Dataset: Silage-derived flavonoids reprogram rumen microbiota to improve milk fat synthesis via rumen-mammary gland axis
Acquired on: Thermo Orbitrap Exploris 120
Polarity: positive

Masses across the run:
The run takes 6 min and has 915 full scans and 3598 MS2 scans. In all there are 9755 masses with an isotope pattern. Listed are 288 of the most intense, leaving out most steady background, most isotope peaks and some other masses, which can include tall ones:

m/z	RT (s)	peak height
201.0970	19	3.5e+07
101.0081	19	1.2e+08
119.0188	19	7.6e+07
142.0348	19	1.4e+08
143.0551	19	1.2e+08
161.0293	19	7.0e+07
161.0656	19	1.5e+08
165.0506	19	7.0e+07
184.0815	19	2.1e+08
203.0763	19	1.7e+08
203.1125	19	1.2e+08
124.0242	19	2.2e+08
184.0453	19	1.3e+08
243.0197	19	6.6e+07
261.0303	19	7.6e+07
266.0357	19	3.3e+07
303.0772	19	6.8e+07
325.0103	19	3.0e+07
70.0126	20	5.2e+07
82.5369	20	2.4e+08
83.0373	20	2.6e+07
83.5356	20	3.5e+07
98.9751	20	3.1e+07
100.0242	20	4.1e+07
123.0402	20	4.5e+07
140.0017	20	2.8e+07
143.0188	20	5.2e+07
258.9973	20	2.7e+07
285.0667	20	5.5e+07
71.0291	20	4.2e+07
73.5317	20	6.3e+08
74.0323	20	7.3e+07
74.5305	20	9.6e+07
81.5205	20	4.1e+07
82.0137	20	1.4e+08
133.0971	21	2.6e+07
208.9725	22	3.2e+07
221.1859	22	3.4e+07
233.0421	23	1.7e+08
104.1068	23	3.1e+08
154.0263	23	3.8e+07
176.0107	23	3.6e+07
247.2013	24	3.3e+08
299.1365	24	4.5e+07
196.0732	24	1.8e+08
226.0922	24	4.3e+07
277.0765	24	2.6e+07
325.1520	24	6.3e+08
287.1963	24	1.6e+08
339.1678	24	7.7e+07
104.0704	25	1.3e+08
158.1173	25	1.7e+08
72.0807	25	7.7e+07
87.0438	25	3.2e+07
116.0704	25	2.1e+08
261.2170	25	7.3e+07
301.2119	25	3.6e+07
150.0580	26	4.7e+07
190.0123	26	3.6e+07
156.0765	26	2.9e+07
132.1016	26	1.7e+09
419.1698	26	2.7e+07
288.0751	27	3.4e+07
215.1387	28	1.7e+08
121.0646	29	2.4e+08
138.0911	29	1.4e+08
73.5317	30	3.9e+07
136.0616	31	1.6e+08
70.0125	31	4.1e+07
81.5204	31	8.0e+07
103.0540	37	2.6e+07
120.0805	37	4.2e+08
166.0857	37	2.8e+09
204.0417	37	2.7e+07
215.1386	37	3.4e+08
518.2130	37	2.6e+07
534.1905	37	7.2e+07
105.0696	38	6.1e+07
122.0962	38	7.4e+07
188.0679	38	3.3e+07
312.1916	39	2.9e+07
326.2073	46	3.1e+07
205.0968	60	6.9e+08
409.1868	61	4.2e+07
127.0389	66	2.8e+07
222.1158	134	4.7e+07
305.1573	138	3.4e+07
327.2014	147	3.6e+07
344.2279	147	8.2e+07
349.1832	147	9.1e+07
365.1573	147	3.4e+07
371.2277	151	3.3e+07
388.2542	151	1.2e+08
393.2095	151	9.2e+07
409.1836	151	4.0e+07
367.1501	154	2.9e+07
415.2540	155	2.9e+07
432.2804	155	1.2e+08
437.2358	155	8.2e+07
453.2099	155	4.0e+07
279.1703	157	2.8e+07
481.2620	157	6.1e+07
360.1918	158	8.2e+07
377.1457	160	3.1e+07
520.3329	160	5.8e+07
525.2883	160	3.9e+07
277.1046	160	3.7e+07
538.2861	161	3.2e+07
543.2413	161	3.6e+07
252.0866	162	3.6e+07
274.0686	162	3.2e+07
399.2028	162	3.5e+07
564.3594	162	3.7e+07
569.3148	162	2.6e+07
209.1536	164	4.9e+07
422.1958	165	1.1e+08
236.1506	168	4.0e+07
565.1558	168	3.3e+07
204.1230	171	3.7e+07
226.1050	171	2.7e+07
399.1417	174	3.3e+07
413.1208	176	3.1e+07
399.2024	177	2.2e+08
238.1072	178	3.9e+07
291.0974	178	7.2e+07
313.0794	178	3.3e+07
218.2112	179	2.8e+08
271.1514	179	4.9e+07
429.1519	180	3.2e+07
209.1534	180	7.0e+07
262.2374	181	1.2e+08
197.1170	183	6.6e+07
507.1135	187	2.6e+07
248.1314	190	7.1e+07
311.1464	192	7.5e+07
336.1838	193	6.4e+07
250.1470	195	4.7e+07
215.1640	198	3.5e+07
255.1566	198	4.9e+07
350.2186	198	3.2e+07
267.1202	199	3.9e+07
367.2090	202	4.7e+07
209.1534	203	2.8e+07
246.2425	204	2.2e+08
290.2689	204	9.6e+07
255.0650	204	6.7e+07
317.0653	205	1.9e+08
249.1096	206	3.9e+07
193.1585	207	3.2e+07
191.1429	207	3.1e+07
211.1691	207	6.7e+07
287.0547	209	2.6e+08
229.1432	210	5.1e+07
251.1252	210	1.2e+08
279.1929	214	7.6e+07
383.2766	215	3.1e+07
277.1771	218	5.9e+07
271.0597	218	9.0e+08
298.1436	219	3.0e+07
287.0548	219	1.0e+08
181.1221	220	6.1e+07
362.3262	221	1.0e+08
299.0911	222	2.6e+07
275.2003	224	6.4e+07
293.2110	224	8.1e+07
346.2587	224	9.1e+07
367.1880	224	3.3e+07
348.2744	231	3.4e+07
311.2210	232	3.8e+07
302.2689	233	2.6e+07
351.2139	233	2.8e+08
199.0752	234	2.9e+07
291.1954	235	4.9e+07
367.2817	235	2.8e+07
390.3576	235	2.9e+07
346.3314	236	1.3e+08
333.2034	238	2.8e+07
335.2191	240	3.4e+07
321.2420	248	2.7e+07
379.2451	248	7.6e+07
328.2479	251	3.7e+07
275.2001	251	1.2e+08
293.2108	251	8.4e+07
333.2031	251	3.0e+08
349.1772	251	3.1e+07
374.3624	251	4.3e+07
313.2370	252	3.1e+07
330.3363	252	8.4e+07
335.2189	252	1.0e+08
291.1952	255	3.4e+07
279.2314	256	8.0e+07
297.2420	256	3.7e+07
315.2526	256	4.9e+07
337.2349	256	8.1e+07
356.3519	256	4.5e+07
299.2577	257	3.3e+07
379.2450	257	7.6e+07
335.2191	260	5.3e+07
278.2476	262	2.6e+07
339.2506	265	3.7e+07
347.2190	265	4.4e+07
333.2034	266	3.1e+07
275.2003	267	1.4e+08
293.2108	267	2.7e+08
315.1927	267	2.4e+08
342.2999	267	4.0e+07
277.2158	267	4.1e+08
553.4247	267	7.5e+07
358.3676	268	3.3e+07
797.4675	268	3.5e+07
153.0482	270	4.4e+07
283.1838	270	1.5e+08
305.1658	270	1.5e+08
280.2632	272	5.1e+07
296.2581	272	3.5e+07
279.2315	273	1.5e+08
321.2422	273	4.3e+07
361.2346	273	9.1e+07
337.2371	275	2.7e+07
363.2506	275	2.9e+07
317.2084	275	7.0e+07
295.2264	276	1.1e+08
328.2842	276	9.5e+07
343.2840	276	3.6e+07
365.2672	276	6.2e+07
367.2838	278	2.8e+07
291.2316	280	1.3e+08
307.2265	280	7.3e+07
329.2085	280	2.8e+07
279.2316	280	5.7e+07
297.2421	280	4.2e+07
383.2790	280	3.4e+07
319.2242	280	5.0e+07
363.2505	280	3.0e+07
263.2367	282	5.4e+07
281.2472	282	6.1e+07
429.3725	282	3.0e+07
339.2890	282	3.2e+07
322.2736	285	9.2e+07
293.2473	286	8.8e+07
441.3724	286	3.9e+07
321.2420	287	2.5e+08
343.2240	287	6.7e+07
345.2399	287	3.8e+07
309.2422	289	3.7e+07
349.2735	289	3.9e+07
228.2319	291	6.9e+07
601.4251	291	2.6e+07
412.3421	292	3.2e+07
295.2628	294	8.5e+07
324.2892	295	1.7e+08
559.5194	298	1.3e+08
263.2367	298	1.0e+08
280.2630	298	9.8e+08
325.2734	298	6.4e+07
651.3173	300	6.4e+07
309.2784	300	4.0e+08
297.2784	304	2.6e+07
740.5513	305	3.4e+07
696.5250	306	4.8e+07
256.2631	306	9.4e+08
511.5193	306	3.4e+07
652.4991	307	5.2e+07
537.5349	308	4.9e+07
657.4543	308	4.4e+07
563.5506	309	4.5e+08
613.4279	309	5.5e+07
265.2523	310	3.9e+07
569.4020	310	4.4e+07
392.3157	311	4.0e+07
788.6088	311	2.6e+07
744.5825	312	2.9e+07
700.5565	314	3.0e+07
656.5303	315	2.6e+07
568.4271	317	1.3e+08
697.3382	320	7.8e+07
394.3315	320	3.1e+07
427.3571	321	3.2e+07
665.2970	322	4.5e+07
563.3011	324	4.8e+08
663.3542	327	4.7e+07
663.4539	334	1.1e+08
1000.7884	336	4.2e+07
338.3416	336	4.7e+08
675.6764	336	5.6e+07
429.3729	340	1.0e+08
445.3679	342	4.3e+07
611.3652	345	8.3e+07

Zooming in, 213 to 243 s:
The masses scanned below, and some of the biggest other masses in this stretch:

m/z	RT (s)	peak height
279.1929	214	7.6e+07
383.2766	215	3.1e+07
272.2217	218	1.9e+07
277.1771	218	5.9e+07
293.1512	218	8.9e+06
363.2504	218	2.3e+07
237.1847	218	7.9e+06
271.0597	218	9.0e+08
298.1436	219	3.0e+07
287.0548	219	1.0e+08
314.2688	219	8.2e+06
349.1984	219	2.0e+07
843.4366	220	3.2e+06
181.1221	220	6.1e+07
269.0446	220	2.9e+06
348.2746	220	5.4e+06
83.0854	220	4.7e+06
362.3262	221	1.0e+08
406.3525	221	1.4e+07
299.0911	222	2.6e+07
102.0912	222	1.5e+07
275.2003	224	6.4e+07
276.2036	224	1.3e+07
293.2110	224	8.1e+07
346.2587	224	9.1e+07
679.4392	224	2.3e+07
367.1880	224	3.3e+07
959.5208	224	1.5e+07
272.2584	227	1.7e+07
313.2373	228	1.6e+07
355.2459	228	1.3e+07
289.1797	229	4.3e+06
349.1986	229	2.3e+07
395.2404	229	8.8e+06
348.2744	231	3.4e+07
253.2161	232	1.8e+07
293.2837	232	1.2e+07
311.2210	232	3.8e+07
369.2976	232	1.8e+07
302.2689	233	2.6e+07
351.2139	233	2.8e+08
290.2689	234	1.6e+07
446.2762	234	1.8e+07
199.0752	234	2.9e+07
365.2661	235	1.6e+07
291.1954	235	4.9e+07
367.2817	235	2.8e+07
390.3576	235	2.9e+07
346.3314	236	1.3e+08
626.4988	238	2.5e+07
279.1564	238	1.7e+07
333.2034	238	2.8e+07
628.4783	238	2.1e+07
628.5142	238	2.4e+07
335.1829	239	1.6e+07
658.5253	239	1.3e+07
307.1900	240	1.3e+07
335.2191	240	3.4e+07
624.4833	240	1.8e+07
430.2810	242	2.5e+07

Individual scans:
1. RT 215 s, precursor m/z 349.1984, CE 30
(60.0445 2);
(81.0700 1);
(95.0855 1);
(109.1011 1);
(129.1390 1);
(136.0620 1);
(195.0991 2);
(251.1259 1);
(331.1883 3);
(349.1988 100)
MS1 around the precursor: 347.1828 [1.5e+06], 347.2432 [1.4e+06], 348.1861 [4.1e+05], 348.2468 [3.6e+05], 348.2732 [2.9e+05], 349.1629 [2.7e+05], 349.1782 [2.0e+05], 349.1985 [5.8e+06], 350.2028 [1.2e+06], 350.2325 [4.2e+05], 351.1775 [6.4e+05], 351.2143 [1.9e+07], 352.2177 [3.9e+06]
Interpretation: Composition C18H30NaO5+; not identified further. This ion alone may not settle the call.
Fragment ions: m/z 349.1988 precursor; m/z 331.1883 C18H28NaO4+; m/z 251.1259 C12H20NaO4+; m/z 195.0991 C9H16NaO3+; m/z 109.1011 C8H13+; m/z 95.0855 C7H11+; m/z 81.0700 C6H9+

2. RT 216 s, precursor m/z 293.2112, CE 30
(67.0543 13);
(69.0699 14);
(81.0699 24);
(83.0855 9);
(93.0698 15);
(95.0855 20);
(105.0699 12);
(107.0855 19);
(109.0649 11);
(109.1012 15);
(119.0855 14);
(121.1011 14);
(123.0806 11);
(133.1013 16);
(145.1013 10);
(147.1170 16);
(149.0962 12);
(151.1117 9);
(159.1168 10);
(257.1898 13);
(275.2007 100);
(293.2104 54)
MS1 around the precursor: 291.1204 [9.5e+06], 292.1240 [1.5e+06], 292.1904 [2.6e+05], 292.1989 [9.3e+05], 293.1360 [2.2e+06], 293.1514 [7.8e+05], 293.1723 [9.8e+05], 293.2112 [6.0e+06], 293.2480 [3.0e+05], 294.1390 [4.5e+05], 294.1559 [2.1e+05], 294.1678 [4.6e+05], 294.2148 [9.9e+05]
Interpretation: Composition C18H29O3+; not identified further.
Fragment ions: m/z 293.2104 precursor; m/z 275.2007 C18H27O2+; m/z 257.1898 C18H25O+; m/z 159.1168 C12H15+; m/z 151.1117 C10H15O+; m/z 149.0962 C10H13O+; m/z 147.1170 C11H15+; m/z 145.1013 C11H13+; m/z 133.1013 C10H13+; m/z 123.0806 C8H11O+; m/z 121.1011 C9H13+; m/z 119.0855 C9H11+; m/z 109.1012 C8H13+; m/z 109.0649 C7H9O+; m/z 107.0855 C8H11+; m/z 105.0699 C8H9+; m/z 95.0855 C7H11+; m/z 93.0698 C7H9+; m/z 83.0855 C6H11+; m/z 81.0699 C6H9+; m/z 69.0699 C5H9+; m/z 67.0543 C5H7+

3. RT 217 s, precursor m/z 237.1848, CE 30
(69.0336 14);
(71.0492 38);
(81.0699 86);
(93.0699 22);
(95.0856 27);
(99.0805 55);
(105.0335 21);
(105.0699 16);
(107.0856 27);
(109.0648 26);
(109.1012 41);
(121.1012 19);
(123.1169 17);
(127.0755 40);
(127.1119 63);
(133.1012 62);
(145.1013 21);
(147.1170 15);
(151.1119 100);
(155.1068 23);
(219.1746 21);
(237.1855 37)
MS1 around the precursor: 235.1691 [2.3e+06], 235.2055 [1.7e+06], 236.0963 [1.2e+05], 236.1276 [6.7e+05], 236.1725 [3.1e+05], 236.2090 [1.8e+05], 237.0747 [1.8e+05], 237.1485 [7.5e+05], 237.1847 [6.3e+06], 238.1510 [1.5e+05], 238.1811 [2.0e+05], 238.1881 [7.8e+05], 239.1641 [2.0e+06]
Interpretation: Composition C15H25O2+; not identified further.
Fragment ions: m/z 237.1855 precursor; m/z 219.1746 C15H23O+; m/z 155.1068 C9H15O2+; m/z 151.1119 C10H15O+; m/z 147.1170 C11H15+; m/z 133.1012 C10H13+; m/z 127.1119 C8H15O+; m/z 127.0755 C7H11O2+; m/z 123.1169 C9H15+; m/z 121.1012 C9H13+; m/z 109.1012 C8H13+; m/z 109.0648 C7H9O+; m/z 107.0856 C8H11+; m/z 105.0699 C8H9+; m/z 105.0335 C7H5O+; m/z 99.0805 C6H11O+; m/z 95.0856 C7H11+; m/z 93.0699 C7H9+; m/z 81.0699 C6H9+; m/z 71.0492 C4H7O+; m/z 69.0336 C4H5O+

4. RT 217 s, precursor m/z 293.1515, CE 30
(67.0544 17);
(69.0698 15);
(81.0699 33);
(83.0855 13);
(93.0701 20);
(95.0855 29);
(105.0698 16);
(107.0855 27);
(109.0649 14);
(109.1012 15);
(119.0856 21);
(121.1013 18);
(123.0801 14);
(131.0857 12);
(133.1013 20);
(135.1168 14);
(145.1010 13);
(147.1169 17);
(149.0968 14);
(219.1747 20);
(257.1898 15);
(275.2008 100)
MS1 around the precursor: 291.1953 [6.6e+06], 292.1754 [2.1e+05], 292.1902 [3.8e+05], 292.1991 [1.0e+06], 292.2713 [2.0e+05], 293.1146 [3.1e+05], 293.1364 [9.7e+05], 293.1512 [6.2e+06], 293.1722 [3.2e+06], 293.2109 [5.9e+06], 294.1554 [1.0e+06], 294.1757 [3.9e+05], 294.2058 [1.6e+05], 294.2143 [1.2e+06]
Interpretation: By mass alone: 147.1169 C11H15+, 145.1010 C11H13+, 135.1168 C10H15+, 133.1013 C10H13+, 131.0857 C10H11+, 121.1013 C9H13+, 119.0856 C9H11+, 109.1012 C8H13+, 109.0649 C7H9O+, 107.0855 C8H11+, 105.0698 C8H9+, 95.0855 C7H11+, 93.0701 C7H9+, 83.0855 C6H11+, 81.0699 C6H9+, 69.0698 C5H9+, 67.0544 C5H7+. No formula scored well. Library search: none. The spectrum may be mixed.

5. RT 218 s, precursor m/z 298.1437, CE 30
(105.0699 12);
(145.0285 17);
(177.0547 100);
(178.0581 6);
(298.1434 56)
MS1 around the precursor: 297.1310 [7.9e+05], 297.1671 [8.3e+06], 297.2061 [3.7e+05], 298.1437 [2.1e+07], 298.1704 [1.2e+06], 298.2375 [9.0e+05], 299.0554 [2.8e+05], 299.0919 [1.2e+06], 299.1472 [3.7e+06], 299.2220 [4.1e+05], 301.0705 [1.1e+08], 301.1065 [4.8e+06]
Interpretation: Composition C18H20NO3+; not identified further.
Fragment ions: m/z 298.1434 precursor; m/z 177.0547 C10H9O3+; m/z 145.0285 C9H5O2+; m/z 105.0699 C8H9+

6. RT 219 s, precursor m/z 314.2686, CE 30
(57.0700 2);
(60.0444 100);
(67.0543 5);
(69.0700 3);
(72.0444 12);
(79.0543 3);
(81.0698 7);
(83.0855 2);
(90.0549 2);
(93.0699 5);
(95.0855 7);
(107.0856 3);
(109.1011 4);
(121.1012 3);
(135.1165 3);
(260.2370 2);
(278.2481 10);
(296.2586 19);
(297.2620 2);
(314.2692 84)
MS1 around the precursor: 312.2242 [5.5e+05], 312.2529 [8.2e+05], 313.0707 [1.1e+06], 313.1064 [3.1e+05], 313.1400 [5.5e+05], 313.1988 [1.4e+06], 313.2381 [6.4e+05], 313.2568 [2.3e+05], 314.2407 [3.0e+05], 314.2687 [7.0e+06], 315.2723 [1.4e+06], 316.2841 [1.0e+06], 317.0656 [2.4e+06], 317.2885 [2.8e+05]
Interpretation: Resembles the [M+H]+ spectrum of 3-hydroxyhexadecanoyl glycine (CCCCCCCCCCCCCC(O)CC(=O)NCC(=O)O, m/z 330.2639); the precursor differs by -O. That gives C18H35NO3 ([M+H]+). Probably one oxygen fewer (a deoxy form); the site is not known. Treat the relationship as a lead only.
Fragment ions: m/z 314.2692 precursor; m/z 296.2586 C18H34NO2+; m/z 135.1165 C10H15+; m/z 121.1012 C9H13+; m/z 109.1011 C8H13+; m/z 107.0856 C8H11+; m/z 95.0855 C7H11+; m/z 93.0699 C7H9+; m/z 83.0855 C6H11+; m/z 81.0698 C6H9+; m/z 79.0543 C6H7+; m/z 69.0700 C5H9+; m/z 67.0543 C5H7+; m/z 60.0444 C2H6NO+; m/z 57.0700 C4H9+

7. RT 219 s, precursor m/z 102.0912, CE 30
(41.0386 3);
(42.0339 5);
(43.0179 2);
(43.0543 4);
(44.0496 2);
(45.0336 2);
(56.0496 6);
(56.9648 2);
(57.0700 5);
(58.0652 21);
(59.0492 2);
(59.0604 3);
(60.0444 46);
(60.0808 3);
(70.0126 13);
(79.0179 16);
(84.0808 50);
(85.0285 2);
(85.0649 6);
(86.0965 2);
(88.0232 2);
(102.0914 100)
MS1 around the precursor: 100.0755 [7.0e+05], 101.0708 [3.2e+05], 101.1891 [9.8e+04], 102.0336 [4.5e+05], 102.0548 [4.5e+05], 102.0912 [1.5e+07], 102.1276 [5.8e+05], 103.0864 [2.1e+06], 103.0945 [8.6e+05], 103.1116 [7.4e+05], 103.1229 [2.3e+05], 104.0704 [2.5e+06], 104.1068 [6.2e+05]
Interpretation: Composition C5H12NO+; not identified further.
Fragment ions: m/z 102.0914 precursor; m/z 85.0649 C5H9O+; m/z 84.0808 C5H10N+; m/z 60.0808 C3H10N+; m/z 60.0444 C2H6NO+; m/z 58.0652 C3H8N+; m/z 57.0700 C4H9+; m/z 56.0496 C3H6N+; m/z 43.0543 C3H7+; m/z 42.0339 C2H4N+; m/z 41.0386 C3H5+

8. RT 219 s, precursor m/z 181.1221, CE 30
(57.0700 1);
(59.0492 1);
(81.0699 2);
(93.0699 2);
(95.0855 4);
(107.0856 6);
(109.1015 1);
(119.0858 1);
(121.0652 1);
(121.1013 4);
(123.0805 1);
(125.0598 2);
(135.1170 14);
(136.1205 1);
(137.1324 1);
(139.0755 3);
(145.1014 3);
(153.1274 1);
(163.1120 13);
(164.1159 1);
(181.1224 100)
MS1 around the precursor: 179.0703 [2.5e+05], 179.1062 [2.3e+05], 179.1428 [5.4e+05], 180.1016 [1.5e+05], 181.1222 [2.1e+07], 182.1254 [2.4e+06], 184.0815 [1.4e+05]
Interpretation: [M+H]+, C11H16O2, CC1(C)CCCC2(C)OC(=O)C=C12, Dihydroactinidiolide [level 2] Regioisomers cannot be ruled out by MS2.
Fragment ions: m/z 181.1224 precursor; m/z 163.1120 C11H15O+; m/z 153.1274 C10H17O+; m/z 145.1014 C11H13+; m/z 139.0755 C8H11O2+; m/z 137.1324 C10H17+; m/z 135.1170 C10H15+; m/z 125.0598 C7H9O2+; m/z 123.0805 C8H11O+; m/z 121.1013 C9H13+; m/z 119.0858 C9H11+; m/z 109.1015 C8H13+; m/z 107.0856 C8H11+; m/z 95.0855 C7H11+; m/z 93.0699 C7H9+; m/z 81.0699 C6H9+; m/z 59.0492 C3H7O+

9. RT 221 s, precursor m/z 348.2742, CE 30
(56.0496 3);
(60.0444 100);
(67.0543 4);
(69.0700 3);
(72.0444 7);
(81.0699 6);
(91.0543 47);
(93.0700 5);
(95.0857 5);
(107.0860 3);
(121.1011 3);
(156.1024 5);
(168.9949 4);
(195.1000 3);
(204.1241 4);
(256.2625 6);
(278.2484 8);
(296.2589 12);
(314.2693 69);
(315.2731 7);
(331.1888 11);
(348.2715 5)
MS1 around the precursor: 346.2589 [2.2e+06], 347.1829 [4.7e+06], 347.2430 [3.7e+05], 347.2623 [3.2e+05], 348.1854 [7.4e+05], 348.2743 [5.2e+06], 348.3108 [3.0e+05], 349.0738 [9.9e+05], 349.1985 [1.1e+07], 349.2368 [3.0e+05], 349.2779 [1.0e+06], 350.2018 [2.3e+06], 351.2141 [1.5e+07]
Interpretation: C18H38NO5+; most likely C18H37NO5 as [M+H]+. No structure assigned.
Fragment ions: m/z 348.2715 precursor; m/z 256.2625 C16H34NO+; m/z 156.1024 C8H14NO2+; m/z 95.0857 C7H11+; m/z 93.0700 C7H9+; m/z 91.0543 C7H7+; m/z 81.0699 C6H9+; m/z 72.0444 C3H6NO+; m/z 67.0543 C5H7+; m/z 60.0444 C2H6NO+

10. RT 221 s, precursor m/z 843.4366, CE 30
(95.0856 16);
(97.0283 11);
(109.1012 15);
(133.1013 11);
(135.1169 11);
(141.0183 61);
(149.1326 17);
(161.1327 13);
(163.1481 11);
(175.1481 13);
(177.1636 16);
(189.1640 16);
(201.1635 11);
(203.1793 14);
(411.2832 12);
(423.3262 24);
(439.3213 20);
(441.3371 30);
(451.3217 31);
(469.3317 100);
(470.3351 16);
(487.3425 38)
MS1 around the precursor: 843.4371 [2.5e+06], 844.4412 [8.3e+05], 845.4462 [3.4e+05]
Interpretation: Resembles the [M+H]+ spectrum of Hexopyranose, 1-O-[(3beta,5xi,9xi)-3-(hexopyranuronosyloxy)-23,24-dihydroxy-28-oxoolean-12-en-28-yl]- (CC1(C)CCC2(C(=O)OC3OC(CO)C(O)C(O)C3O)CCC3(C)C(=CCC4C5(C)CCC(OC6OC(C(=O)O)C(O)C(O)C6O)C(CO)(CO)C5CCC43C)C2C1, m/z 827.4424); the precursor differs by +O. That gives C42H66O17 ([M+H]+). The formula is firmer than the structure.
Fragment ions: m/z 487.3425 C30H47O5+; m/z 469.3317 C30H45O4+; m/z 451.3217 C30H43O3+; m/z 441.3371 C29H45O3+; m/z 439.3213 C29H43O3+; m/z 423.3262 C29H43O2+; m/z 203.1793 C15H23+; m/z 201.1635 C15H21+; m/z 189.1640 C14H21+; m/z 177.1636 C13H21+; m/z 175.1481 C13H19+; m/z 163.1481 C12H19+; m/z 161.1327 C12H17+; m/z 149.1326 C11H17+; m/z 141.0183 C6H5O4+; m/z 135.1169 C10H15+; m/z 133.1013 C10H13+; m/z 109.1012 C8H13+; m/z 95.0856 C7H11+

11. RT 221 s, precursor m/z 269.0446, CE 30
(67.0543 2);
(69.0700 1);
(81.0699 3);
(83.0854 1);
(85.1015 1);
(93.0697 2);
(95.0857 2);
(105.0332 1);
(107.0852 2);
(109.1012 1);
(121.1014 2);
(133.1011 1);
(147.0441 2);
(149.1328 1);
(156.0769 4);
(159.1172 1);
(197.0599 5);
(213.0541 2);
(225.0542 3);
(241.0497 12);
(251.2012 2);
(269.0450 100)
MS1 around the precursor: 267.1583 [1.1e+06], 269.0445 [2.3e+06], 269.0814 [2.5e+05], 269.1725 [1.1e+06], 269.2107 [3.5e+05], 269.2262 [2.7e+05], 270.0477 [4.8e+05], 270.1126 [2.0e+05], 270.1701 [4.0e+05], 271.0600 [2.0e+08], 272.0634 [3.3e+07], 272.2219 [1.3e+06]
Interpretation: Ion formula probably C15H9O5+.

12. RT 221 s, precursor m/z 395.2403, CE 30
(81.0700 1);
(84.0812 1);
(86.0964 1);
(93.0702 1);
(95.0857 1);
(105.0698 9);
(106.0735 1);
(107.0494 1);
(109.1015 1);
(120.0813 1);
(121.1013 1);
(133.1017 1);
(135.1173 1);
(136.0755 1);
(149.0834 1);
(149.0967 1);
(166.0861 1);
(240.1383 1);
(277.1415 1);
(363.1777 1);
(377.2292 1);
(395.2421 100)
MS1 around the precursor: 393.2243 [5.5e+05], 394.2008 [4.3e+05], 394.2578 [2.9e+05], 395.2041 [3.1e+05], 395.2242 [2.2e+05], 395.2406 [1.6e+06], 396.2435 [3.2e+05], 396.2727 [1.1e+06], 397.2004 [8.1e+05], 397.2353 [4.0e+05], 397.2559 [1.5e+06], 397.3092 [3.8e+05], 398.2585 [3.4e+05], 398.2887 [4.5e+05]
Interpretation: Mass differences fit H2O to 377.2292. By mass alone: 149.0967 C10H13O+, 136.0755 C8H10NO+, 135.1173 C10H15+, 133.1017 C10H13+, 121.1013 C9H13+, 120.0813 C8H10N+, 109.1015 C8H13+, 107.0494 C7H7O+, 105.0698 C8H9+, 95.0857 C7H11+, 93.0702 C7H9+, 86.0964 C5H12N+, 84.0812 C5H10N+, 81.0700 C6H9+. No formula scored well. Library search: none.

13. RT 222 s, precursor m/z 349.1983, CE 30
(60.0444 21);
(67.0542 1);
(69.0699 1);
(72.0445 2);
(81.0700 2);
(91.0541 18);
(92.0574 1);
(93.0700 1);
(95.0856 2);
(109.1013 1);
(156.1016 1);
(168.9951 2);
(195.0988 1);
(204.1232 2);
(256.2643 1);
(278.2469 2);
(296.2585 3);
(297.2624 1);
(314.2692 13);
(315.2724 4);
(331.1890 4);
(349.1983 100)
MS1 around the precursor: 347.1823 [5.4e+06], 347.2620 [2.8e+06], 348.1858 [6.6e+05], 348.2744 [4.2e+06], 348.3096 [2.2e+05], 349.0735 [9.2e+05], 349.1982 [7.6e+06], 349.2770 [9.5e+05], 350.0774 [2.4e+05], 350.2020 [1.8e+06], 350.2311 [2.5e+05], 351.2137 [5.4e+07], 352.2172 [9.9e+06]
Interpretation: Composition C18H30NaO5+; not identified further. This ion alone may not settle the call.

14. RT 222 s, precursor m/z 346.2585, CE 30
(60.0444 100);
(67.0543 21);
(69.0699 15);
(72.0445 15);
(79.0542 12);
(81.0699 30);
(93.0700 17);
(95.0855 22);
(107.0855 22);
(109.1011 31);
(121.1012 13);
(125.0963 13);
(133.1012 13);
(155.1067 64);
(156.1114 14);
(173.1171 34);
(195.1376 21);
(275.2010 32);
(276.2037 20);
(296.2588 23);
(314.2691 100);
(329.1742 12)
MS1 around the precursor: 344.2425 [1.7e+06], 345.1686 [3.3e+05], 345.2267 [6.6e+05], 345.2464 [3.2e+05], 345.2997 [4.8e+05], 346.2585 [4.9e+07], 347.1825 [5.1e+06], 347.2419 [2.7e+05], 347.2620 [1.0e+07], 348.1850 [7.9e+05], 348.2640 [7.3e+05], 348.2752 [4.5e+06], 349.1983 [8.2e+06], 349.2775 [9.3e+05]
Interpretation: Composition C18H36NO5+; not identified further.
Fragment ions: m/z 275.2010 C18H27O2+; m/z 173.1171 C9H17O3+; m/z 155.1067 C9H15O2+; m/z 133.1012 C10H13+; m/z 125.0963 C8H13O+; m/z 121.1012 C9H13+; m/z 109.1011 C8H13+; m/z 107.0855 C8H11+; m/z 95.0855 C7H11+; m/z 93.0700 C7H9+; m/z 81.0699 C6H9+; m/z 79.0542 C6H7+; m/z 72.0445 C3H6NO+; m/z 69.0699 C5H9+; m/z 67.0543 C5H7+; m/z 60.0444 C2H6NO+

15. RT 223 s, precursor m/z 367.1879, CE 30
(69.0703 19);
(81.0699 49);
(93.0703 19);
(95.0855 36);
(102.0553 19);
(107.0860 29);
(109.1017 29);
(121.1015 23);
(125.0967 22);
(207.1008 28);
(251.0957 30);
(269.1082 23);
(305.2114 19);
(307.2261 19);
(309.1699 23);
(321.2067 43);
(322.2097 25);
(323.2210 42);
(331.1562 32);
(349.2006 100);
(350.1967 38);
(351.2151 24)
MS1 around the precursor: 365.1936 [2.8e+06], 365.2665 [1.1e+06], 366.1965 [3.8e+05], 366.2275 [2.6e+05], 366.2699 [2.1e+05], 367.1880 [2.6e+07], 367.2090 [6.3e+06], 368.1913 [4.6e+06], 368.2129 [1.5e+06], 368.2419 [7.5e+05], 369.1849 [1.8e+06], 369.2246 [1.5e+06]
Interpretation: Elutes with scan 14, and the two masses fit one molecule, C18H32O5, as [M+NH4]+ there and [M+K]+ here. Without that clue: By mass alone: 125.0967 C8H13O+, 121.1015 C9H13+, 109.1017 C8H13+, 107.0860 C8H11+, 102.0553 C4H8NO2+, 95.0855 C7H11+, 93.0703 C7H9+, 81.0699 C6H9+, 69.0703 C5H9+. No formula scored well. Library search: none.

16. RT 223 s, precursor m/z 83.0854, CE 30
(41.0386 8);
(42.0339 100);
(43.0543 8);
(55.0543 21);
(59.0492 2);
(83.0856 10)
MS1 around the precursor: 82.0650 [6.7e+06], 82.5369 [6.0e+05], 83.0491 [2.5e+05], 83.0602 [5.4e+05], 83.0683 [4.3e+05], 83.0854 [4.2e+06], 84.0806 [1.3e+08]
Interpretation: Composition C6H11+; not identified further. May be an in-source fragment. Some main peaks are unassigned, so the spectrum may be mixed.

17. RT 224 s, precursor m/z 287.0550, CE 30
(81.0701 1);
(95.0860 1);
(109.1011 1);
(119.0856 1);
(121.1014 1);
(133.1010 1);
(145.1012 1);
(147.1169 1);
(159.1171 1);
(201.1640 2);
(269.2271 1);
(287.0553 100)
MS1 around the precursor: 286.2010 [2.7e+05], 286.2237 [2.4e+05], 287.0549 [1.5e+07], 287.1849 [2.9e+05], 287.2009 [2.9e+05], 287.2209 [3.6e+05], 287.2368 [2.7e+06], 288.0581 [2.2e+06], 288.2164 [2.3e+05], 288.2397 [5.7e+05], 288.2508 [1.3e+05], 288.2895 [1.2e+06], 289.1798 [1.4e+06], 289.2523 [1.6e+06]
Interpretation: Ion formula probably C15H11O6+. This ion alone may not settle the call.

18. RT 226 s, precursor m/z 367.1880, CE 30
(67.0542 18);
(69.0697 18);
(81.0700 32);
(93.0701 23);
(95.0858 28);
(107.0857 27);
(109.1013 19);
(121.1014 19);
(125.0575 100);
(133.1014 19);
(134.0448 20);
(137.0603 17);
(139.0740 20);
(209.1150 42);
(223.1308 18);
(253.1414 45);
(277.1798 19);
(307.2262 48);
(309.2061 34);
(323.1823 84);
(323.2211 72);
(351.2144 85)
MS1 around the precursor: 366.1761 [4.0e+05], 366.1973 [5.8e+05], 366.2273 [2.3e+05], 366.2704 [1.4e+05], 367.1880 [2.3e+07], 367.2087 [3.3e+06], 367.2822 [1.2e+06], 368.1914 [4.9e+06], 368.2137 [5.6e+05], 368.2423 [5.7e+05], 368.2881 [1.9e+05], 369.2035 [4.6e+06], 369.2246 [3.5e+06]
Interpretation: Elutes with scan 14, and together they fit one molecule, C18H32O5, as [M+NH4]+ there and [M+K]+ here. From this scan alone: By mass alone: 137.0603 C8H9O2+, 133.1014 C10H13+, 121.1014 C9H13+, 109.1013 C8H13+, 107.0857 C8H11+, 95.0858 C7H11+, 93.0701 C7H9+, 81.0700 C6H9+, 69.0697 C5H9+, 67.0542 C5H7+. No formula scored well. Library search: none.

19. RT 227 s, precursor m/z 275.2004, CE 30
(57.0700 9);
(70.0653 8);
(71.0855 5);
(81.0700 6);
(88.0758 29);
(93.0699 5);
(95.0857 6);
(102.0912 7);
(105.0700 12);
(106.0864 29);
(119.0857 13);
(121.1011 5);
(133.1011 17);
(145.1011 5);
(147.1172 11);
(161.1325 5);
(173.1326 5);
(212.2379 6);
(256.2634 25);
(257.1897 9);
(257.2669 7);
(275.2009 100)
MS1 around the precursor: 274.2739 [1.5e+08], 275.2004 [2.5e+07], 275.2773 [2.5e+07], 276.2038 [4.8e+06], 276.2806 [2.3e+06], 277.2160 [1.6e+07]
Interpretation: Comes out with scan 14, which has this ion among its fragments, so it may be a piece formed before the scan. From this scan alone: By mass alone: 173.1326 C13H17+, 161.1325 C12H17+, 147.1172 C11H15+, 145.1011 C11H13+, 133.1011 C10H13+, 121.1011 C9H13+, 119.0857 C9H11+, 105.0700 C8H9+, 95.0857 C7H11+, 93.0699 C7H9+, 81.0700 C6H9+, 71.0855 C5H11+, 70.0653 C4H8N+, 57.0700 C4H9+. No formula scored well. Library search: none. The spectrum may be mixed.

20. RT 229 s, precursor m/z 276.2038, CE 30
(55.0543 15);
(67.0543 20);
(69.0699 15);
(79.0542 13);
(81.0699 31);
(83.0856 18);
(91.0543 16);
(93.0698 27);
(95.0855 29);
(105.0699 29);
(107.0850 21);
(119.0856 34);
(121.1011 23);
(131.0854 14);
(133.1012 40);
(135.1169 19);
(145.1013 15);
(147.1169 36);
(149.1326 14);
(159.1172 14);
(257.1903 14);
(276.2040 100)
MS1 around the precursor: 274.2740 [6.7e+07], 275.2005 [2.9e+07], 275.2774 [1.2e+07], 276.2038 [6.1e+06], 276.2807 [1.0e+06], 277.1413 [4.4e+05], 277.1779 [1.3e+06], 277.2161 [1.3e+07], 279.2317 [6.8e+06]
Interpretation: By mass alone: 149.1326 C11H17+, 135.1169 C10H15+, 121.1011 C9H13+, 107.0850 C8H11+, 95.0855 C7H11+, 93.0698 C7H9+, 83.0856 C6H11+, 81.0699 C6H9+, 79.0542 C6H7+, 69.0699 C5H9+, 67.0543 C5H7+, 55.0543 C4H7+. No formula scored well. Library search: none.

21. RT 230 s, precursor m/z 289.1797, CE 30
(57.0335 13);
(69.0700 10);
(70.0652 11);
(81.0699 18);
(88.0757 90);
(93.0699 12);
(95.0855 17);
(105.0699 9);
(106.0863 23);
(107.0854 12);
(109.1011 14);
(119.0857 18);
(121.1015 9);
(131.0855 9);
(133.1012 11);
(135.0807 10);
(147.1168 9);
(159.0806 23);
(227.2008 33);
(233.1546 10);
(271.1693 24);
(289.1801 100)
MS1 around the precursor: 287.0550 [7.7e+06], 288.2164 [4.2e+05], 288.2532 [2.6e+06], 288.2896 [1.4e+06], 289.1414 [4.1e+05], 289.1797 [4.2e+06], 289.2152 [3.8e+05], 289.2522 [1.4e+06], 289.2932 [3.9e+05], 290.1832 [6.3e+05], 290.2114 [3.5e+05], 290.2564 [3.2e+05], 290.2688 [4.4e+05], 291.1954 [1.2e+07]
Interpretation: Mass differences fit H2O to 271.1693. By mass alone: 147.1168 C11H15+, 135.0807 C9H11O+, 133.1012 C10H13+, 131.0855 C10H11+, 121.1015 C9H13+, 119.0857 C9H11+, 109.1011 C8H13+, 107.0854 C8H11+, 105.0699 C8H9+, 95.0855 C7H11+, 93.0699 C7H9+, 88.0757 C4H10NO+, 81.0699 C6H9+, 70.0652 C4H8N+, 69.0700 C5H9+, 57.0335 C3H5O+. No formula scored well. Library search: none.

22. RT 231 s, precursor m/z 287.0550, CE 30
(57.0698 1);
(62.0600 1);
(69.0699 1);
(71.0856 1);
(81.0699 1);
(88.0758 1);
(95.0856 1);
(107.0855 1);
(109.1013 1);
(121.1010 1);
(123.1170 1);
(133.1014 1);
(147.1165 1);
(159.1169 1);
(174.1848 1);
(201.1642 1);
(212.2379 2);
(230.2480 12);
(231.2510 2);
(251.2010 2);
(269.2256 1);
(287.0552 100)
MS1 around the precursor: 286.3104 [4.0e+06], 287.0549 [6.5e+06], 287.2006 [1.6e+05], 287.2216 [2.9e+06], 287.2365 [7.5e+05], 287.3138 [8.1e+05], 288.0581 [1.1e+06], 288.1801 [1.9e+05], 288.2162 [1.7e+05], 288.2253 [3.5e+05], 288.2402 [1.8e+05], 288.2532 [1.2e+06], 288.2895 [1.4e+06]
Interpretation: By mass alone: 81.0699 C6H9+, 62.0600 C2H8NO+, 57.0698 C4H9+. No formula scored well. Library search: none. The spectrum may be mixed.

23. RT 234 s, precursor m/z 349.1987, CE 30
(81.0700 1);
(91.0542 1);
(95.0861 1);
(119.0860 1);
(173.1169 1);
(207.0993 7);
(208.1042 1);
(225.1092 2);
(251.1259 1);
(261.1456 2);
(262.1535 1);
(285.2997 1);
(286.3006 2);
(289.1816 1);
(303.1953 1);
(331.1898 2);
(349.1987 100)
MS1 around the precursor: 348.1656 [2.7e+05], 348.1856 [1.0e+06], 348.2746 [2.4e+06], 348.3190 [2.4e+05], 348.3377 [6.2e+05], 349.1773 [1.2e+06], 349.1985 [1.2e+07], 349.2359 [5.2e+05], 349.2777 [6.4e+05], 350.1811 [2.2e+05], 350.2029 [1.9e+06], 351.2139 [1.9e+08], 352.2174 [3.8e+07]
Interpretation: C18H30NaO5+; most likely C18H30O5 as [M+Na]+. No structure assigned.
Fragment ions: m/z 349.1987 precursor; m/z 261.1456 C14H22NaO3+; m/z 251.1259 C12H20NaO4+; m/z 225.1092 C10H18NaO4+; m/z 207.0993 C10H16NaO3+; m/z 173.1169 C9H17O3+; m/z 119.0860 C9H11+; m/z 95.0861 C7H11+; m/z 91.0542 C7H7+; m/z 81.0700 C6H9+

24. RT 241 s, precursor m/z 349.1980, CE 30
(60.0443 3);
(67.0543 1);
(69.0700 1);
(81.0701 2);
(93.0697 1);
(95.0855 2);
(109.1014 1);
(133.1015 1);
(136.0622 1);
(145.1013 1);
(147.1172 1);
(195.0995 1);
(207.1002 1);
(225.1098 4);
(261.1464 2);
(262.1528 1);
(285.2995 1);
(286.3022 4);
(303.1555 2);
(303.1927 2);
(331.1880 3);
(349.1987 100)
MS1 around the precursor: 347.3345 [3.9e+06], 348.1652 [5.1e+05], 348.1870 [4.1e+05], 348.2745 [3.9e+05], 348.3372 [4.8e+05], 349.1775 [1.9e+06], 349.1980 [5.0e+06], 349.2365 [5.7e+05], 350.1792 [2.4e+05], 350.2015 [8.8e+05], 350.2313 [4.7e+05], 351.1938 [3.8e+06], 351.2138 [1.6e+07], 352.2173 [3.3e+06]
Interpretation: C18H30NaO5+; most likely C18H30O5 as [M+Na]+. No structure assigned.
Fragment ions: m/z 349.1987 precursor; m/z 331.1880 C18H28NaO4+; m/z 303.1927 C17H28NaO3+; m/z 303.1555 C16H24NaO4+; m/z 261.1464 C14H22NaO3+; m/z 225.1098 C10H18NaO4+; m/z 195.0995 C9H16NaO3+; m/z 147.1172 C11H15+; m/z 145.1013 C11H13+; m/z 133.1015 C10H13+; m/z 109.1014 C8H13+; m/z 95.0855 C7H11+; m/z 93.0697 C7H9+; m/z 81.0701 C6H9+; m/z 69.0700 C5H9+; m/z 67.0543 C5H7+

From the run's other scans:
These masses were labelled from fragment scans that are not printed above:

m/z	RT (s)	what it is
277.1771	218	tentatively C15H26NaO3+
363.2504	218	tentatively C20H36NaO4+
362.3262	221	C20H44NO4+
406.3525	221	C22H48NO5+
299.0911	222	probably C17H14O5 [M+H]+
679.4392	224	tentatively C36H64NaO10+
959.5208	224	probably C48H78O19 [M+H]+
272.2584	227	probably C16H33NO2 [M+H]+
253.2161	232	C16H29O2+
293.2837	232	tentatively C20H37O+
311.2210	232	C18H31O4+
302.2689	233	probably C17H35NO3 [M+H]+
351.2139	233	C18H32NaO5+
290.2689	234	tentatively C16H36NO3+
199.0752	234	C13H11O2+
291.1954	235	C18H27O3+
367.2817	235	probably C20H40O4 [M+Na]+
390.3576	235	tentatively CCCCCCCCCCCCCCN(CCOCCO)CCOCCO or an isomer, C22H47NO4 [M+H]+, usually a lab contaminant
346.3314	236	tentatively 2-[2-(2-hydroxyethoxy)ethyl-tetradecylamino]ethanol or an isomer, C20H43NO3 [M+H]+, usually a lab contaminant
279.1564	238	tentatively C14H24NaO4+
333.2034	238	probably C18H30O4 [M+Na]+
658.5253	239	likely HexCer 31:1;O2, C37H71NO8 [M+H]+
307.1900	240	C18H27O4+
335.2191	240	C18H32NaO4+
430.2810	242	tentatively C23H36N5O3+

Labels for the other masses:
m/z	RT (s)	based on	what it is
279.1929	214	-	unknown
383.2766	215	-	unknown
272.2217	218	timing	probably [M+NH4]+ of the molecule that gives 277.1771 (tentatively C15H26O3)
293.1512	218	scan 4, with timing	probably [M+K]+ of the molecule that gives 277.1771 (tentatively C15H26O3)
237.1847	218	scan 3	C15H25O2+
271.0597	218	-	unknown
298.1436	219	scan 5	C18H20NO3+
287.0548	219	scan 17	tentatively C15H11O6+
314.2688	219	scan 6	probably C18H35NO3 [M+H]+
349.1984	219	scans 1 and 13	probably C18H30NaO5+
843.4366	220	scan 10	probably C42H66O17 [M+H]+
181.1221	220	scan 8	putatively Dihydroactinidiolide, C11H16O2 [M+H]+
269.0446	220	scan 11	tentatively C15H9O5+
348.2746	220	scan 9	probably C18H37NO5 [M+H]+
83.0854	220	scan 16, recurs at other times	probably C6H11+ (the spectrum may be mixed) (perhaps background, or a peak's tail)
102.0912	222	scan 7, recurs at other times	C5H12NO+ (perhaps background, or a peak's tail)
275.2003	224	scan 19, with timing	probably an in-source fragment of the molecule that gives 346.2587 (C18H32O5)
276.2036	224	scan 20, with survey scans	probably an isotope peak of 275.2003
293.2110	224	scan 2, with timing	probably [M+H-2H2O]+ of the molecule that gives 346.2587 (C18H32O5)
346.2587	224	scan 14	C18H36NO5+, which with 367.1880, 293.2110 and 275.2003 fits [M+NH4]+ of C18H32O5
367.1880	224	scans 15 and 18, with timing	probably [M+K]+ of the molecule that gives 346.2587 (C18H32O5)
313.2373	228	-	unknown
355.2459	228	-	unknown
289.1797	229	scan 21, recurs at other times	unknown (perhaps background, or a peak's tail)
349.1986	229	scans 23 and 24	probably C18H30O5 [M+Na]+
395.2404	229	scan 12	unknown
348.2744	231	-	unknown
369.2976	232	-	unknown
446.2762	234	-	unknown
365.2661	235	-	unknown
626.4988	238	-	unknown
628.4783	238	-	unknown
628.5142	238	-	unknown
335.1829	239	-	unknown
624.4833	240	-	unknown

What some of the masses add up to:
- At 218 s, 3 masses probably come from one molecule, C15H26O3: 277.1771 [M+Na]+, 272.2217 [M+NH4]+ and 293.1512 [M+K]+.
- At 224 s, 4 masses probably come from one molecule, C18H32O5: 346.2587 [M+NH4]+, 367.1880 [M+K]+, 293.2110 [M+H-2H2O]+ and 275.2003 fragment.